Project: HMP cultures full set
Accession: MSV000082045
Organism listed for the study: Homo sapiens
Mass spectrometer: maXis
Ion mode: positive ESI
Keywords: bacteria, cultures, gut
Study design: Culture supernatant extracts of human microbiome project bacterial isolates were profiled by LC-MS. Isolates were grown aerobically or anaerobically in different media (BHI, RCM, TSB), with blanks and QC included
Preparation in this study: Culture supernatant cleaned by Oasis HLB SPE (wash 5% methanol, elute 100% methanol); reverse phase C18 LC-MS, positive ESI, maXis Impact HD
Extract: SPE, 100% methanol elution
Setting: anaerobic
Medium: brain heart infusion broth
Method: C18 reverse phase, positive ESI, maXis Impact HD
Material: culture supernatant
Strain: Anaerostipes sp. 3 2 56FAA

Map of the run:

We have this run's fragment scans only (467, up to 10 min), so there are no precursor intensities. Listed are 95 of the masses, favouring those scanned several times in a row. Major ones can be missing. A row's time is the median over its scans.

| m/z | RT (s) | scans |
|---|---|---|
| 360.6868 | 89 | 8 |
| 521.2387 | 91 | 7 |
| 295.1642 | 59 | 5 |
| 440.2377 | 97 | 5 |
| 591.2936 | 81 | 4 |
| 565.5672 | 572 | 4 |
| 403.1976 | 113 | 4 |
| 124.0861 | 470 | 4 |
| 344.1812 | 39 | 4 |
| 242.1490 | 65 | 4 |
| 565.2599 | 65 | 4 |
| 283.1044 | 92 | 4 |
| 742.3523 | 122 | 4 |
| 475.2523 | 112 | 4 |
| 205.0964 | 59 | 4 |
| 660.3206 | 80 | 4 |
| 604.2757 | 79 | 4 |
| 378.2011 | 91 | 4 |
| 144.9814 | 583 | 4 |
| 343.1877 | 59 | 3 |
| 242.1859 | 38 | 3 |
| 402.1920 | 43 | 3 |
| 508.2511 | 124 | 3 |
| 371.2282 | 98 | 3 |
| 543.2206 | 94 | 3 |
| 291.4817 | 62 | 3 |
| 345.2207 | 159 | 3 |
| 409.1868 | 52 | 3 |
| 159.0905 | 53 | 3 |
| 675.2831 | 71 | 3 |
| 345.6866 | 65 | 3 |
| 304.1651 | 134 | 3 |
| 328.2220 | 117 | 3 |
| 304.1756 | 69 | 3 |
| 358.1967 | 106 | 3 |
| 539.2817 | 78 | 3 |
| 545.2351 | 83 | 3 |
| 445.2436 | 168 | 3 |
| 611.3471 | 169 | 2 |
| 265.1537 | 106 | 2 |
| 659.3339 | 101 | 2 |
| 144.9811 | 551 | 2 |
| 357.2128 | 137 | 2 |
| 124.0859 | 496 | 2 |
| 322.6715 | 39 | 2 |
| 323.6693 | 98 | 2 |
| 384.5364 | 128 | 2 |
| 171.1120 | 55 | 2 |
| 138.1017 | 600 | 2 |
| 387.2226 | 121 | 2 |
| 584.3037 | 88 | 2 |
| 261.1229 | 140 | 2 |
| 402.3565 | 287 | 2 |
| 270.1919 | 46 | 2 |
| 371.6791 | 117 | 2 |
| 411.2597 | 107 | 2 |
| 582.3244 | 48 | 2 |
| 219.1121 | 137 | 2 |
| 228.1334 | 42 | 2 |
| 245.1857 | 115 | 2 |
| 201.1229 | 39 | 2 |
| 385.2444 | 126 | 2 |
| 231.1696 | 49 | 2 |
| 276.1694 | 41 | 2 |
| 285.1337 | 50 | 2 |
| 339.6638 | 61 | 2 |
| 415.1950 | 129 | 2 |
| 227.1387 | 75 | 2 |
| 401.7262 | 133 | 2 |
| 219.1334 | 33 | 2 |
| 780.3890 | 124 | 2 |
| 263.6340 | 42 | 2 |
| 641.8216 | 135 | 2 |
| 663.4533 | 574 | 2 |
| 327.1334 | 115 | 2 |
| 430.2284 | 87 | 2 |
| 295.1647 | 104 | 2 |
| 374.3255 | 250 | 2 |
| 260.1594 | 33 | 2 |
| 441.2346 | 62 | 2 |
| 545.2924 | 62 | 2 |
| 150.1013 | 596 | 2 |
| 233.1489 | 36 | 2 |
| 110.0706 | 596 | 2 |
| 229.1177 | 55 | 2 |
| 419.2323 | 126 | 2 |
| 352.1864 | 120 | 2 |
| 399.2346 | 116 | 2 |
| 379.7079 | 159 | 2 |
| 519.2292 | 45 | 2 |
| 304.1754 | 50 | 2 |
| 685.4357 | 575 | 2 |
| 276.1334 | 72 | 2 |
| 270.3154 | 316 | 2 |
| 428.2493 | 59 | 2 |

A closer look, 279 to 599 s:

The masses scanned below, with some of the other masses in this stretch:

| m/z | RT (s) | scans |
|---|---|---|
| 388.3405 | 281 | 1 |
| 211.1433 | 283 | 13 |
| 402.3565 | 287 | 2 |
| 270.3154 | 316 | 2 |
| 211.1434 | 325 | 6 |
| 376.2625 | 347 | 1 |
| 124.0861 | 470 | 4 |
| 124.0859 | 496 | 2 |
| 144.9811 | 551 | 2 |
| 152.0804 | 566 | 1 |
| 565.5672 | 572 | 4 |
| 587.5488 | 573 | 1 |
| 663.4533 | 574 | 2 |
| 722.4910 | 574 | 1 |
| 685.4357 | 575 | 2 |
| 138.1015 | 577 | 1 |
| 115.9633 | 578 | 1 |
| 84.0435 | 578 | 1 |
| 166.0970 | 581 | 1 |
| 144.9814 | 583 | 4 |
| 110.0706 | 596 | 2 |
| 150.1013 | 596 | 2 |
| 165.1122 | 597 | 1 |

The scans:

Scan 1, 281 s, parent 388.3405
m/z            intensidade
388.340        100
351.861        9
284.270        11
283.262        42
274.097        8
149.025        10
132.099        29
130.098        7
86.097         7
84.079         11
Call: Ion formula probably C22H46NO4+. A better scan would help confirm this.

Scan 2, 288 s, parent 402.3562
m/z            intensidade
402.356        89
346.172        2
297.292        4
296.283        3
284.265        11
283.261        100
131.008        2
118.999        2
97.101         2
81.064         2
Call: Ion formula C23H48NO4+; adduct and structure open. A better scan would help confirm this.
Peaks:
  402.356: C23H48NO4+ precursor
  283.261: C18H35O2+

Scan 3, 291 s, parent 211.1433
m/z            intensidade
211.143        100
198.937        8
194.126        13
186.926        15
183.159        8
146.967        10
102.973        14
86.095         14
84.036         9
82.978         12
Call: Ion formula probably C11H19N2O2+. A better scan would help confirm this.

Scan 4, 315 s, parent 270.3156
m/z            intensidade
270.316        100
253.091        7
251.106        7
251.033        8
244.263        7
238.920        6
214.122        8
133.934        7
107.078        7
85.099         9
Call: Ion formula C18H40N+; adduct and structure open.

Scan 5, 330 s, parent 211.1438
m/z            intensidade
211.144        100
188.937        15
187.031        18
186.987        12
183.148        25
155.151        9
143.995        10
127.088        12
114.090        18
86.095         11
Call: Tentatively Cyclo(proline-leucine), CC(C)CC1NC(=O)C2CCCN2C1=O or a related isomer (C11H18N2O2, [M+H]+).

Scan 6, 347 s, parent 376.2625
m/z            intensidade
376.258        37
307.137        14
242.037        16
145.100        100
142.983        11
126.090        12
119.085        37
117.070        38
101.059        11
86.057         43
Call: Ion C26H34NO+, likely [M+H]+ of C26H33NO; structure open. A better scan would help confirm this.
Peaks:
  376.258: C26H34NO+ precursor
  145.100: C11H13+
  126.090: C7H12NO+
  119.085: C9H11+
  117.070: C9H9+

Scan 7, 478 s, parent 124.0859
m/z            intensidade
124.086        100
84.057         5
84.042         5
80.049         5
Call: Ion formula C6H10N3+; adduct and structure open. A better scan would help confirm this.

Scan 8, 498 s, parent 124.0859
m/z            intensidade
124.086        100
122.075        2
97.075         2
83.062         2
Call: Ion formula probably C6H10N3+.

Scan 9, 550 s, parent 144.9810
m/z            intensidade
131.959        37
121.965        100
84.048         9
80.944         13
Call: Ion formula probably C2H7ClO3P+. Much of the strong signal is not assigned to this ion.

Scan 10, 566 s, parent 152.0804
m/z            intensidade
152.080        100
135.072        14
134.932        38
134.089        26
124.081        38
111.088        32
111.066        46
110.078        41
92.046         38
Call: Ion formula probably C7H10N3O+. A better scan would help confirm this.

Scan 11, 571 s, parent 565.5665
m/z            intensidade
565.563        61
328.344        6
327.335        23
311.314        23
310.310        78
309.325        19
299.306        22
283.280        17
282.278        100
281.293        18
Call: [M+H]+ of C36H72N2O2; probably N-[2-(hexadecanoylamino)ethyl]octadecanamide, CCCCCCCCCCCCCCCCCC(=O)NCCNC(=O)CCCCCCCCCCCCCCC or a near isomer.
Peaks:
  565.563: C36H73N2O2+ precursor
  327.335: C20H43N2O+
  310.310: C20H40NO+
  309.325: C20H41N2+
  299.306: C18H39N2O+
  282.278: C18H36NO+
  281.293: C18H37N2+

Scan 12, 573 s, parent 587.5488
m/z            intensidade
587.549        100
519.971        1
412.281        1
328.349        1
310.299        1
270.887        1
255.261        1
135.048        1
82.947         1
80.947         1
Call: Comes out with scan 11, and together they fit one molecule, C36H72N2O2, as [M+H]+ there and [M+Na]+ here. So this ion is probably C36H72N2NaO2+.

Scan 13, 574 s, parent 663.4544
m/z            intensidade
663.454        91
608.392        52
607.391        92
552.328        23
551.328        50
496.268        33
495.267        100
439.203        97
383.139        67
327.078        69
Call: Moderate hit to Tris(2,4-di-tert-butylphenyl)phosphate, CC(C)(C)c1ccc(OP(=O)(Oc2ccc(C(C)(C)C)cc2C(C)(C)C)Oc2ccc(C(C)(C)C)cc2C(C)(C)C)c(C(C)(C)C)c1; C42H63O4P as [M+H]+. The formula is firmer than the structure.
Peaks:
  663.454: C42H64O4P+ precursor
  608.392: C38H57O4P+•
  607.391: C38H56O4P+ (loss of C4H8)
  551.328: C34H48O4P+
  495.267: C30H40O4P+
  439.203: C26H32O4P+
  383.139: C22H24O4P+

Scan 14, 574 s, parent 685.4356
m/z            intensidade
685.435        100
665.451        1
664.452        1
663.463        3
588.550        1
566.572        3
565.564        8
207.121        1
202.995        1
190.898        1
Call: Appears at about the same time as scan 13, and together they fit one molecule, C42H63O4P, as [M+H]+ there and [M+Na]+ here. The ion is then C42H63NaO4P+.

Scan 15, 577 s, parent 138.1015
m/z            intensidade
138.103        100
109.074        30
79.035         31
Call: Ion formula probably C7H12N3+. A better scan would help confirm this.

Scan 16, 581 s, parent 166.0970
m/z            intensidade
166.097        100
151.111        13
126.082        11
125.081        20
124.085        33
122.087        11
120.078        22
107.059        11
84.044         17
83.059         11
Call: Ion formula probably C8H12N3O+.

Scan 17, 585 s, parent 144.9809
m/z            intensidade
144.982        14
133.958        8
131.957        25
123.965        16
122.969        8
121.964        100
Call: Reads as inorganic or metal-containing ion.

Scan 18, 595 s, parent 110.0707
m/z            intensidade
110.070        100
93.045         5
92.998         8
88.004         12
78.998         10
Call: Ion formula probably C5H8N3+.

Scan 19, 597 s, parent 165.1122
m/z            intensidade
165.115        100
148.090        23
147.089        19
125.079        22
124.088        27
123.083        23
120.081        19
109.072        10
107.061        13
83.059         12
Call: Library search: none. No formula scored well. By mass alone: 83.059 C4H7N2+.

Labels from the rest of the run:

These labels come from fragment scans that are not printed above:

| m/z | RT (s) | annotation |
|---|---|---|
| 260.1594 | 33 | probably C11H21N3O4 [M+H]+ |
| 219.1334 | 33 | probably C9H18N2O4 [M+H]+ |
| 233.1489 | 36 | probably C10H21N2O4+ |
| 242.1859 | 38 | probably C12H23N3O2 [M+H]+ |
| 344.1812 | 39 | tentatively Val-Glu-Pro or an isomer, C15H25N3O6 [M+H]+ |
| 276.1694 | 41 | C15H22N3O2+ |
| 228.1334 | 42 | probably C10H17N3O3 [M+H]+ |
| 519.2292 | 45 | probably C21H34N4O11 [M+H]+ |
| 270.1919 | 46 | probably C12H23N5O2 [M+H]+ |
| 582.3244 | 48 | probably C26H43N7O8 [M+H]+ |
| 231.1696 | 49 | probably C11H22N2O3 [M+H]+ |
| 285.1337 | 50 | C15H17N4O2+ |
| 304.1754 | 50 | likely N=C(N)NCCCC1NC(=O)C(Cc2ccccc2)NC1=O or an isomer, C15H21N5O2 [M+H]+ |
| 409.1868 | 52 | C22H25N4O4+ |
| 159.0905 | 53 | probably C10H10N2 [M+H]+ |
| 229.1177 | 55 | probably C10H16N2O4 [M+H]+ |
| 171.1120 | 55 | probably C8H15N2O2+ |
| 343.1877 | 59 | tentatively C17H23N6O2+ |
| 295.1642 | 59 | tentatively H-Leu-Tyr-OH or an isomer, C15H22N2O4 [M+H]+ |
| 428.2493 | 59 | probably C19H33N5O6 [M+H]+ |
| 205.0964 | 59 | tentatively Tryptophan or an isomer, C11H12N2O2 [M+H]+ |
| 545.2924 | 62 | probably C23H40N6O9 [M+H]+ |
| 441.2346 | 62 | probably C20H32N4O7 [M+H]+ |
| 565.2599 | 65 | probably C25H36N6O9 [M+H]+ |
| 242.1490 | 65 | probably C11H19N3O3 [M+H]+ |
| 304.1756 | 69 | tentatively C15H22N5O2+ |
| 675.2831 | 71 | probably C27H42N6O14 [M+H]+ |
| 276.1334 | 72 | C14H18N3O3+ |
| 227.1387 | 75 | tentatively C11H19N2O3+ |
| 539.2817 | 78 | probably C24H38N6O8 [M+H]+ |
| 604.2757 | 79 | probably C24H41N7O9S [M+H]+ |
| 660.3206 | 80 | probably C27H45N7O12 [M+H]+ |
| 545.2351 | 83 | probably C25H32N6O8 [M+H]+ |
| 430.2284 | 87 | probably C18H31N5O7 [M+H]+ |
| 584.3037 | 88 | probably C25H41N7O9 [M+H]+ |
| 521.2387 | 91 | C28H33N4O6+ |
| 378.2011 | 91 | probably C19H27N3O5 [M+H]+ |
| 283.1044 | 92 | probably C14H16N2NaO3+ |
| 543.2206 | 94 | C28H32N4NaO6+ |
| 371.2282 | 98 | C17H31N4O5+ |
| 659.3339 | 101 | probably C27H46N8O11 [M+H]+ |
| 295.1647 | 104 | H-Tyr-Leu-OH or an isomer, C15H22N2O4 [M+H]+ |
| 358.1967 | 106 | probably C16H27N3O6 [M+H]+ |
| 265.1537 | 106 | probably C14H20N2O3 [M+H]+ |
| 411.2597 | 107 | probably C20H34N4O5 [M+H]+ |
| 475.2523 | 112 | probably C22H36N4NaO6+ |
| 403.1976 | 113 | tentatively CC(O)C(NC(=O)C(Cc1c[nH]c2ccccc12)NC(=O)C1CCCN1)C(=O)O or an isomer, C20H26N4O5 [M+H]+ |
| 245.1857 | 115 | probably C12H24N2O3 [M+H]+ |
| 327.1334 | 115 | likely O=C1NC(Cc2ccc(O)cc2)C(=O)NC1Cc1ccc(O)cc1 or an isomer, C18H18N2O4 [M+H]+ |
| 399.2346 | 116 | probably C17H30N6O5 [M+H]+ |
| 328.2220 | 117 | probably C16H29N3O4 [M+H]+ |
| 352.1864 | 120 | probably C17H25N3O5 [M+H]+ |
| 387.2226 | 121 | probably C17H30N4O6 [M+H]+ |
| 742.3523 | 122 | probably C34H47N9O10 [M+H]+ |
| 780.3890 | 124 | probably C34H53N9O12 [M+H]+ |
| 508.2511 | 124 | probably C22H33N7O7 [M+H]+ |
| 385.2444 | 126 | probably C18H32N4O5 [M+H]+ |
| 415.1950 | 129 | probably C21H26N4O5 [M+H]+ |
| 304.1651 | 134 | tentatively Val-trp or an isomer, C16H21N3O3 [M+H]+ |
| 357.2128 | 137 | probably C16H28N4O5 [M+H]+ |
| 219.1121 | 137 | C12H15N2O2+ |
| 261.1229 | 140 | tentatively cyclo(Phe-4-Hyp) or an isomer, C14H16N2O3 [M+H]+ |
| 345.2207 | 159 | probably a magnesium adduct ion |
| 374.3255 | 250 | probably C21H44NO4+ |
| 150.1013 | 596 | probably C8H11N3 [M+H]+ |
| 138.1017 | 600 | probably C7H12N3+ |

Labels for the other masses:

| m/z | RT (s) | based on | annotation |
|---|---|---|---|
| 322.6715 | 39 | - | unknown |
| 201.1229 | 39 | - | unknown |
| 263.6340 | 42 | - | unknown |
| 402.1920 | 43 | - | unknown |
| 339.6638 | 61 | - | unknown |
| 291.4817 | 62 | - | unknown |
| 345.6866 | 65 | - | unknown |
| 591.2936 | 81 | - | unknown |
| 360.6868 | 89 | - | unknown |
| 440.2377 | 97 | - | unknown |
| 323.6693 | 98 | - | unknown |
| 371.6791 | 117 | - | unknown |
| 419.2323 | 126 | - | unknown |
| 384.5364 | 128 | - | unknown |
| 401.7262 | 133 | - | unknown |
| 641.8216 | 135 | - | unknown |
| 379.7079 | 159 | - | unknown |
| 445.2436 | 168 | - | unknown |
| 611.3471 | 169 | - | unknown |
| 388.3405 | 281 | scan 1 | tentatively C22H46NO4+ |
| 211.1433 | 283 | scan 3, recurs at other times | tentatively C11H19N2O2+ (perhaps background, or a peak's tail) |
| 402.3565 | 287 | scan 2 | probably C23H48NO4+ |
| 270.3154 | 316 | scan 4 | probably C18H40N+ |
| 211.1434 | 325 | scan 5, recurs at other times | tentatively Cyclo(proline-leucine) or an isomer, C11H18N2O2 [M+H]+ (perhaps background, or a peak's tail) |
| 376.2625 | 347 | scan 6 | probably C26H33NO [M+H]+ |
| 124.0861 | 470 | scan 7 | probably C6H10N3+ |
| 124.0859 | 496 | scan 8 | tentatively C6H10N3+ |
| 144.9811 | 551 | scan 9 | tentatively C2H7ClO3P+ (the spectrum may be mixed) |
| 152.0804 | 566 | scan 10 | tentatively C7H10N3O+ |
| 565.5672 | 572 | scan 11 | likely N-[2-(hexadecanoylamino)ethyl]octadecanamide or an isomer, C36H72N2O2 [M+H]+, usually a lab contaminant |
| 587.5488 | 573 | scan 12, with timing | probably [M+Na]+ of the molecule that gives 565.5672 (likely N-[2-(hexadecanoylamino)ethyl]octadecanamide or an isomer), usually a lab contaminant |
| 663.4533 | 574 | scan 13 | tentatively Tris(2,4-di-tert-butylphenyl)phosphate or an isomer, C42H63O4P [M+H]+, usually a lab contaminant |
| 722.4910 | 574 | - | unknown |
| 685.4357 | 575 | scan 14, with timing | probably [M+Na]+ of the molecule that gives 663.4533 (tentatively Tris(2,4-di-tert-butylphenyl)phosphate or an isomer), usually a lab contaminant |
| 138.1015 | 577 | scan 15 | tentatively C7H12N3+ |
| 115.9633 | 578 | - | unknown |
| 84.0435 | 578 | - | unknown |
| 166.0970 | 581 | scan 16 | tentatively C8H12N3O+ |
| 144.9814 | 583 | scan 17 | probably an inorganic or metal-containing ion |
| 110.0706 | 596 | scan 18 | tentatively C5H8N3+ |
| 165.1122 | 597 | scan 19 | unknown |

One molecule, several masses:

- At 572 s, 2 masses probably come from one molecule, likely N-[2-(hexadecanoylamino)ethyl]octadecanamide or an isomer (C36H72N2O2), usually a lab contaminant: 565.5672 [M+H]+ and 587.5488 [M+Na]+.
- At 574 s, 2 masses probably come from one molecule, tentatively Tris(2,4-di-tert-butylphenyl)phosphate or an isomer (C42H63O4P), usually a lab contaminant: 663.4533 [M+H]+ and 685.4357 [M+Na]+.